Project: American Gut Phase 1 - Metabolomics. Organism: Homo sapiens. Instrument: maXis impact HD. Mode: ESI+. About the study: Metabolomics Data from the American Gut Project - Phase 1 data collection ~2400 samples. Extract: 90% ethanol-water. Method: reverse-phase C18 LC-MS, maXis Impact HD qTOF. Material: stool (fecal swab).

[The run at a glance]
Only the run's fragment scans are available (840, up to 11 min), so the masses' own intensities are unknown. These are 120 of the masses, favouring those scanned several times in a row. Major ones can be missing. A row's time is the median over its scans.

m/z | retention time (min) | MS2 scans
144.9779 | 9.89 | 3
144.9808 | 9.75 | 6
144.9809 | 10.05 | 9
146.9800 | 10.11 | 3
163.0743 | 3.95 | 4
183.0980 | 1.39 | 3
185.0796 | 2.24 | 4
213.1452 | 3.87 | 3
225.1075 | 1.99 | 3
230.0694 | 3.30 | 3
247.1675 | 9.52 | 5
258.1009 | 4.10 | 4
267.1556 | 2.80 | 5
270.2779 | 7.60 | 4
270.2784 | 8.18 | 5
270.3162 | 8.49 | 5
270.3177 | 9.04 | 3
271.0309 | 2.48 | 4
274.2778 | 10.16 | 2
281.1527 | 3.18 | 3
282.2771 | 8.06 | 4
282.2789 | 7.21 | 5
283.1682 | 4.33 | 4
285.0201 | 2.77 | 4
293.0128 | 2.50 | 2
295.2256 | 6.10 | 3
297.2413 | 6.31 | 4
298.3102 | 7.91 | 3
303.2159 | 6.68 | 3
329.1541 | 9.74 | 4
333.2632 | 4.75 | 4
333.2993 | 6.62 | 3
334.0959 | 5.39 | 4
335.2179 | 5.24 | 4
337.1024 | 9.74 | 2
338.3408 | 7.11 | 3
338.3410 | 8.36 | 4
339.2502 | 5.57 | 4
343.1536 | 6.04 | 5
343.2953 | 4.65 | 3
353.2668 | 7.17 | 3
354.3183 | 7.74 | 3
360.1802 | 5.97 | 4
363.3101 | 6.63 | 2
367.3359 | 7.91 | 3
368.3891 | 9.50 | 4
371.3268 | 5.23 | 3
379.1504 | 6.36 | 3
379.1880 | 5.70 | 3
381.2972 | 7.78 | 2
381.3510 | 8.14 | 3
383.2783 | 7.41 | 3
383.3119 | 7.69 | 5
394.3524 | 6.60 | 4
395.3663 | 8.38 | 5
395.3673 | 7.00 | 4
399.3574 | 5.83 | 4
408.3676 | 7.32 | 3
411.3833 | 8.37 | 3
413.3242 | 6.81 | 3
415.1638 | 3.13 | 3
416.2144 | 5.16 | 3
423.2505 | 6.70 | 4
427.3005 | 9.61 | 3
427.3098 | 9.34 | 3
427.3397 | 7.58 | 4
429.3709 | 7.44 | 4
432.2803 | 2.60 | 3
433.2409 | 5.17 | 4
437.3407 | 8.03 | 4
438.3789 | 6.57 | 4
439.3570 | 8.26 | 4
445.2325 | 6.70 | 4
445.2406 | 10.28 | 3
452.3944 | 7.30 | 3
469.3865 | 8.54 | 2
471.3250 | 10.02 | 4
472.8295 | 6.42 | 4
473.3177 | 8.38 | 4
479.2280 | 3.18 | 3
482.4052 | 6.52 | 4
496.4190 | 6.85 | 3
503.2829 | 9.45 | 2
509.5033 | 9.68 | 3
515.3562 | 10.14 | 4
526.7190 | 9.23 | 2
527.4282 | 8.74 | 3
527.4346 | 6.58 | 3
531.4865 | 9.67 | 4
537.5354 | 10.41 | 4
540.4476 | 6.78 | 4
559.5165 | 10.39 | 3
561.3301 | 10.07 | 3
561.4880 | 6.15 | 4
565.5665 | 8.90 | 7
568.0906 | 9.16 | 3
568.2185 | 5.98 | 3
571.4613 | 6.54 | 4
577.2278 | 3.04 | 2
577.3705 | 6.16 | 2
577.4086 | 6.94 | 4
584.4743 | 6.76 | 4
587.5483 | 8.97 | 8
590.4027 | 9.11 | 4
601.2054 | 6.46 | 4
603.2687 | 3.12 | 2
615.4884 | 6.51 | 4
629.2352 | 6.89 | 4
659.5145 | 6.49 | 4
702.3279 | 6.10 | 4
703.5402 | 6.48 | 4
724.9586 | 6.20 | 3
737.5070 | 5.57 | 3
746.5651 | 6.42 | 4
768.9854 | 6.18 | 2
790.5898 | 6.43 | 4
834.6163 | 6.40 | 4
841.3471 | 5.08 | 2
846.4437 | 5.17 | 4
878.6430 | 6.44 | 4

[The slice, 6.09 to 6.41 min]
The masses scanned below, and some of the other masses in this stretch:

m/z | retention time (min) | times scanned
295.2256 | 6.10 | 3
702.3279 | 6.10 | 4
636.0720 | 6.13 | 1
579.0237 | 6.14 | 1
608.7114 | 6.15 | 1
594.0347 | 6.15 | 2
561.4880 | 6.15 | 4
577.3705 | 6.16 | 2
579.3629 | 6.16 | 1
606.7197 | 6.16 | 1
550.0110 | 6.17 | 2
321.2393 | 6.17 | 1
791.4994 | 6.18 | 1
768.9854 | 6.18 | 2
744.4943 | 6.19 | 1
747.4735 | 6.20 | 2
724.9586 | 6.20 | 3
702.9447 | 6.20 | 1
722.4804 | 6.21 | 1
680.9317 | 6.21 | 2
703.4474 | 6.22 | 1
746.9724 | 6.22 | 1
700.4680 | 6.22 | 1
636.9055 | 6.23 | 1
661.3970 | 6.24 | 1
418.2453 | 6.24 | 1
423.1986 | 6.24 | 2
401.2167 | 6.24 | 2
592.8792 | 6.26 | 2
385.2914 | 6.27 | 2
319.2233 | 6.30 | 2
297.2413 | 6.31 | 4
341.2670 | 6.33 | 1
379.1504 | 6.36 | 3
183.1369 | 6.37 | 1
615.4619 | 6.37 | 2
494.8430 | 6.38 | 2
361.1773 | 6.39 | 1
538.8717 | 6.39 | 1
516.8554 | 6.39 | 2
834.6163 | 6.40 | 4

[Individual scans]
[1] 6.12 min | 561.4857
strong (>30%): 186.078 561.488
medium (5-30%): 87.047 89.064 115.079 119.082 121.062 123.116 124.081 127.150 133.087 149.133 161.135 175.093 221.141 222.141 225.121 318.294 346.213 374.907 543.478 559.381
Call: Low-mass fragments fit 133.087 C6H13O3+, 123.116 C9H15+.

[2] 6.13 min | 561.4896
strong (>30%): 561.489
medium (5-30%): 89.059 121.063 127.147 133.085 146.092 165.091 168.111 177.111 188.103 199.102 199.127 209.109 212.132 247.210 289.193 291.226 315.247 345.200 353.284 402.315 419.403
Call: Low-mass fragments fit 165.091 C10H13O2+, 127.147 C9H19+, 89.059 C4H9O2+.

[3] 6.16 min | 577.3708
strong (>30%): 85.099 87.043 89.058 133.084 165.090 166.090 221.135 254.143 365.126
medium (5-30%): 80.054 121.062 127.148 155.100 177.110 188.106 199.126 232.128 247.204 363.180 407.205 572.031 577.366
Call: Ion formula probably C28H58KO9+. A better scan would help confirm this.

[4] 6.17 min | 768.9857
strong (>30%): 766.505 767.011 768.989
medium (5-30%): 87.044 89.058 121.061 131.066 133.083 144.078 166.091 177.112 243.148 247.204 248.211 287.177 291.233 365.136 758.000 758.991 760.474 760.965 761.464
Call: Low-mass fragments fit 87.044 C4H7O2+.

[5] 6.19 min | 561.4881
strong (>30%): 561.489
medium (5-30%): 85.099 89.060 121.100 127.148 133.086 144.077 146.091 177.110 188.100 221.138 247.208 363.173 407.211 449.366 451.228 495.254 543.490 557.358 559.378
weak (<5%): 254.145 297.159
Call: Low-mass fragments fit 146.091 C5H12N3O2+, 133.086 C6H13O3+, 127.148 C9H19+, 89.060 C4H9O2+.

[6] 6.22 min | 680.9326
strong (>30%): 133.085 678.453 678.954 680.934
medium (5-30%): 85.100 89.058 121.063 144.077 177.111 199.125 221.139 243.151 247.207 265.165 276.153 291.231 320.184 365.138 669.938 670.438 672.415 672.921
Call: Low-mass fragments fit 85.100 C6H13+.

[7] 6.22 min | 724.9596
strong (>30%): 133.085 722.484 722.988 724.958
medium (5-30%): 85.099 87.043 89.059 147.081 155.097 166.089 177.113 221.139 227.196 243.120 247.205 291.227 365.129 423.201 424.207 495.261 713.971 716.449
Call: Low-mass fragments fit 89.059 C4H9O2+, 87.043 C4H7O2+.

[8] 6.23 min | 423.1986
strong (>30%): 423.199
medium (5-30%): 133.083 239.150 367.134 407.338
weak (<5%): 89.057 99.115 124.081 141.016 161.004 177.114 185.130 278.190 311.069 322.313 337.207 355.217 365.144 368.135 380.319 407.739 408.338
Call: Ion formula probably C20H32NaO8+.

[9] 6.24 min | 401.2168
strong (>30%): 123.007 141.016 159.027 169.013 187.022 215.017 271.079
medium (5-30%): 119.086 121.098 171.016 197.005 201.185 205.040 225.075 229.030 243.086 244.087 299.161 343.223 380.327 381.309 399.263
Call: Ion C20H33O8+, likely [M+H]+ of C20H32O8; structure open. Likely class: Carboxylic acids and derivatives.
Peak formulas, by exact mass: m/z 271.079 C12H15O7+; m/z 243.086 C11H15O6+; m/z 225.075 C11H13O5+; m/z 215.017 C8H7O7+; m/z 201.185 C12H25O2+; m/z 187.022 C7H7O6+; m/z 169.013 C7H5O5+; m/z 119.086 C9H11+

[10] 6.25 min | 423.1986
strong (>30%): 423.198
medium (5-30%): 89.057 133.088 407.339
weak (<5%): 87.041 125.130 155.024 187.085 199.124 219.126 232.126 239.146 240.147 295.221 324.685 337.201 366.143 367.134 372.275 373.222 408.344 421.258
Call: Comes out with scan 9, and the two masses fit one molecule, C20H32O8, as [M+H]+ there and [M+Na]+ here. So this ion is probably C20H32NaO8+.

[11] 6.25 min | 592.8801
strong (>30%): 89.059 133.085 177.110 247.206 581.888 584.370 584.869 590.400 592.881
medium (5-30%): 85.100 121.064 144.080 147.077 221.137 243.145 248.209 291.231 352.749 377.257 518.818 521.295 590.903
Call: Low-mass fragments fit 144.080 C10H10N+, 89.059 C4H9O2+.

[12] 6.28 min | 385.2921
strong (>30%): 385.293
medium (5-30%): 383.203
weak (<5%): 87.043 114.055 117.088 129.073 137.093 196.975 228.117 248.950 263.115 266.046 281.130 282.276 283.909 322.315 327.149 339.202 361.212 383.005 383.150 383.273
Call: Ion formula probably C22H41O5+. A better scan would help confirm this.

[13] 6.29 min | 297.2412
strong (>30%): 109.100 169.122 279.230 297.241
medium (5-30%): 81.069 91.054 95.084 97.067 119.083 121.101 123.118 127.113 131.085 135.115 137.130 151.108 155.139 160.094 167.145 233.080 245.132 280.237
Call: Composition C18H33O3+; not identified further. A better scan would help confirm this.

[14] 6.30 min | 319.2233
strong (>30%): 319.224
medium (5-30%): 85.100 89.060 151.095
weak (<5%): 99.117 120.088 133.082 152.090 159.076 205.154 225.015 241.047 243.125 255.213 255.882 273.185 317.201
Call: Ion formula probably C18H32NaO3+. This ion alone may not settle the call.

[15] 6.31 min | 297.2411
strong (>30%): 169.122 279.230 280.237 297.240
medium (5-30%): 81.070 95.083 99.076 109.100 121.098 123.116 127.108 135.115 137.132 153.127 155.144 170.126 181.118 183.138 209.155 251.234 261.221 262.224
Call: Composition C18H33O3+; not identified further.
Peak formulas, by exact mass: m/z 297.240 precursor; m/z 279.230 C18H31O2+ (H2O lost); m/z 261.221 C18H29O+ (2 H2O lost); m/z 209.155 C13H21O2+ (C5H12O lost); m/z 183.138 C11H19O2+; m/z 169.122 C10H17O2+; m/z 153.127 C10H17O+; m/z 137.132 C10H17+; m/z 123.116 C9H15+; m/z 81.070 C6H9+

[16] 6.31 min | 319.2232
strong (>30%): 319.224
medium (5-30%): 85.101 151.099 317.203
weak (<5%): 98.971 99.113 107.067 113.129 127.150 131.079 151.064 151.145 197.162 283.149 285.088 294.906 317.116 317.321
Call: Composition C18H32NaO3+; not identified further. This ion alone may not settle the call.

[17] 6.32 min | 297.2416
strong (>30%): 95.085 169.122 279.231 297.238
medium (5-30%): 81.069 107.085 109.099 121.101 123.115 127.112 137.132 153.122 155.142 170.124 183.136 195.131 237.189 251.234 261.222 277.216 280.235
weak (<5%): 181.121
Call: Losses from the precursor: H2O to 279.231. Formula candidates: C18H33O3+ 0.95. If right, neutral C18H32O3, [M+H]+. Under C18H33O3+: peaks explained: 279.231 C18H31O2+, 261.222 C18H29O+, 181.121 C11H17O2+, 169.122 C10H17O2+, 137.132 C10H17+, 127.112 C8H15O+, 121.101 C9H13+, 107.085 C8H11+, 95.085 C7H11+, 81.069 C6H9+. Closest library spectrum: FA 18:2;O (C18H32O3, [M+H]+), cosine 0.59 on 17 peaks; too weak to name it.

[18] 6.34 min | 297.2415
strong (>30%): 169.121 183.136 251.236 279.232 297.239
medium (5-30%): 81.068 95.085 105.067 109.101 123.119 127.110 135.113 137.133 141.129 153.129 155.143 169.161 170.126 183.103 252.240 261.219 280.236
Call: Composition C18H33O3+; not identified further. A better scan would help confirm this.

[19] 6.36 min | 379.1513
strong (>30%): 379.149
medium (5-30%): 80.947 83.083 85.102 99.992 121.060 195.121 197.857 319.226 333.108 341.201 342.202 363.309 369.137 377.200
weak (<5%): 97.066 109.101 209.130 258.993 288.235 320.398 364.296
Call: Losses from the precursor: C2H6O to 333.108. Low-mass fragments fit 109.101 C8H13+.

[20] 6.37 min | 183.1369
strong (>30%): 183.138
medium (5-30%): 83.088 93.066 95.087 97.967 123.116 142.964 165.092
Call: Ion formula probably C11H19O2+. A better scan would help confirm this.

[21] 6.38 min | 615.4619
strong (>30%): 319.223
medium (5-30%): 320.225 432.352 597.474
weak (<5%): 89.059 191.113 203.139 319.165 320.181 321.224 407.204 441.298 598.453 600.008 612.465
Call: Composition C36H64NaO6+; not identified further. A better scan would help confirm this.
Peak formulas, by exact mass: m/z 319.223 C18H32NaO3+

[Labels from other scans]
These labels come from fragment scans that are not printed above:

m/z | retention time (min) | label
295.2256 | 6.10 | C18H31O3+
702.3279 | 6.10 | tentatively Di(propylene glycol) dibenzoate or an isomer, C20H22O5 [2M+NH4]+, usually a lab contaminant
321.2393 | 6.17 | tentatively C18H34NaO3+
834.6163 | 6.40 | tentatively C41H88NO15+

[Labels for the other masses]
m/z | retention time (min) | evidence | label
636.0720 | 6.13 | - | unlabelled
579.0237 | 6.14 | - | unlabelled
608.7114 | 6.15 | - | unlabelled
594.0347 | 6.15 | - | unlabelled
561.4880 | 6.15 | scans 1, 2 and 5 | unlabelled
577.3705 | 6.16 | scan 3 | tentatively C28H58KO9+
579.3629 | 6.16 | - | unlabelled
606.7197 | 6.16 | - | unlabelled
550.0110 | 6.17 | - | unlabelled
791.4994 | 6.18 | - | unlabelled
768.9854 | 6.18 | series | probably an ethoxylated polymer, one of a series 44.026 Da apart in neutral mass
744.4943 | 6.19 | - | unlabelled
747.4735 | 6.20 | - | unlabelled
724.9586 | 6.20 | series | probably an ethoxylated polymer, one of a series 44.026 Da apart in neutral mass
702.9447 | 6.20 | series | probably an ethoxylated polymer, one of a series 44.026 Da apart in neutral mass
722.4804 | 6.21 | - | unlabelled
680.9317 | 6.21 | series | probably an ethoxylated polymer, one of a series 44.026 Da apart in neutral mass
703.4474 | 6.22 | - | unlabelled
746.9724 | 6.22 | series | probably an ethoxylated polymer, one of a series 44.026 Da apart in neutral mass
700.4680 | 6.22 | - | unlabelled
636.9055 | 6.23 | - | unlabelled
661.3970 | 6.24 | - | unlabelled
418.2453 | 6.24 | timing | probably [M+NH4]+ of the molecule that gives 401.2167 (C20H32O8)
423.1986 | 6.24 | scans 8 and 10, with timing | probably [M+Na]+ of the molecule that gives 401.2167 (C20H32O8)
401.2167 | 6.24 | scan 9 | probably C20H32O8 [M+H]+
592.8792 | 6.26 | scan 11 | unlabelled
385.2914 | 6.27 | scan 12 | tentatively C22H41O5+
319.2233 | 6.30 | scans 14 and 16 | tentatively C18H32NaO3+
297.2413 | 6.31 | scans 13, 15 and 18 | probably C18H33O3+
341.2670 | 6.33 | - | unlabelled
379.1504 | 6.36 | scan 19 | unlabelled
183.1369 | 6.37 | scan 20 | tentatively C11H19O2+
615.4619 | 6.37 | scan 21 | probably C36H64NaO6+
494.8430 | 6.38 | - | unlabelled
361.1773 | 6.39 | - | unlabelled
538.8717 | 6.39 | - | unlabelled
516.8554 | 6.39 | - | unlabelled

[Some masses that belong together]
- At 6.24 min, 3 masses probably come from one molecule, C20H32O8: 401.2167 [M+H]+, 423.1986 [M+Na]+ and 418.2453 [M+NH4]+.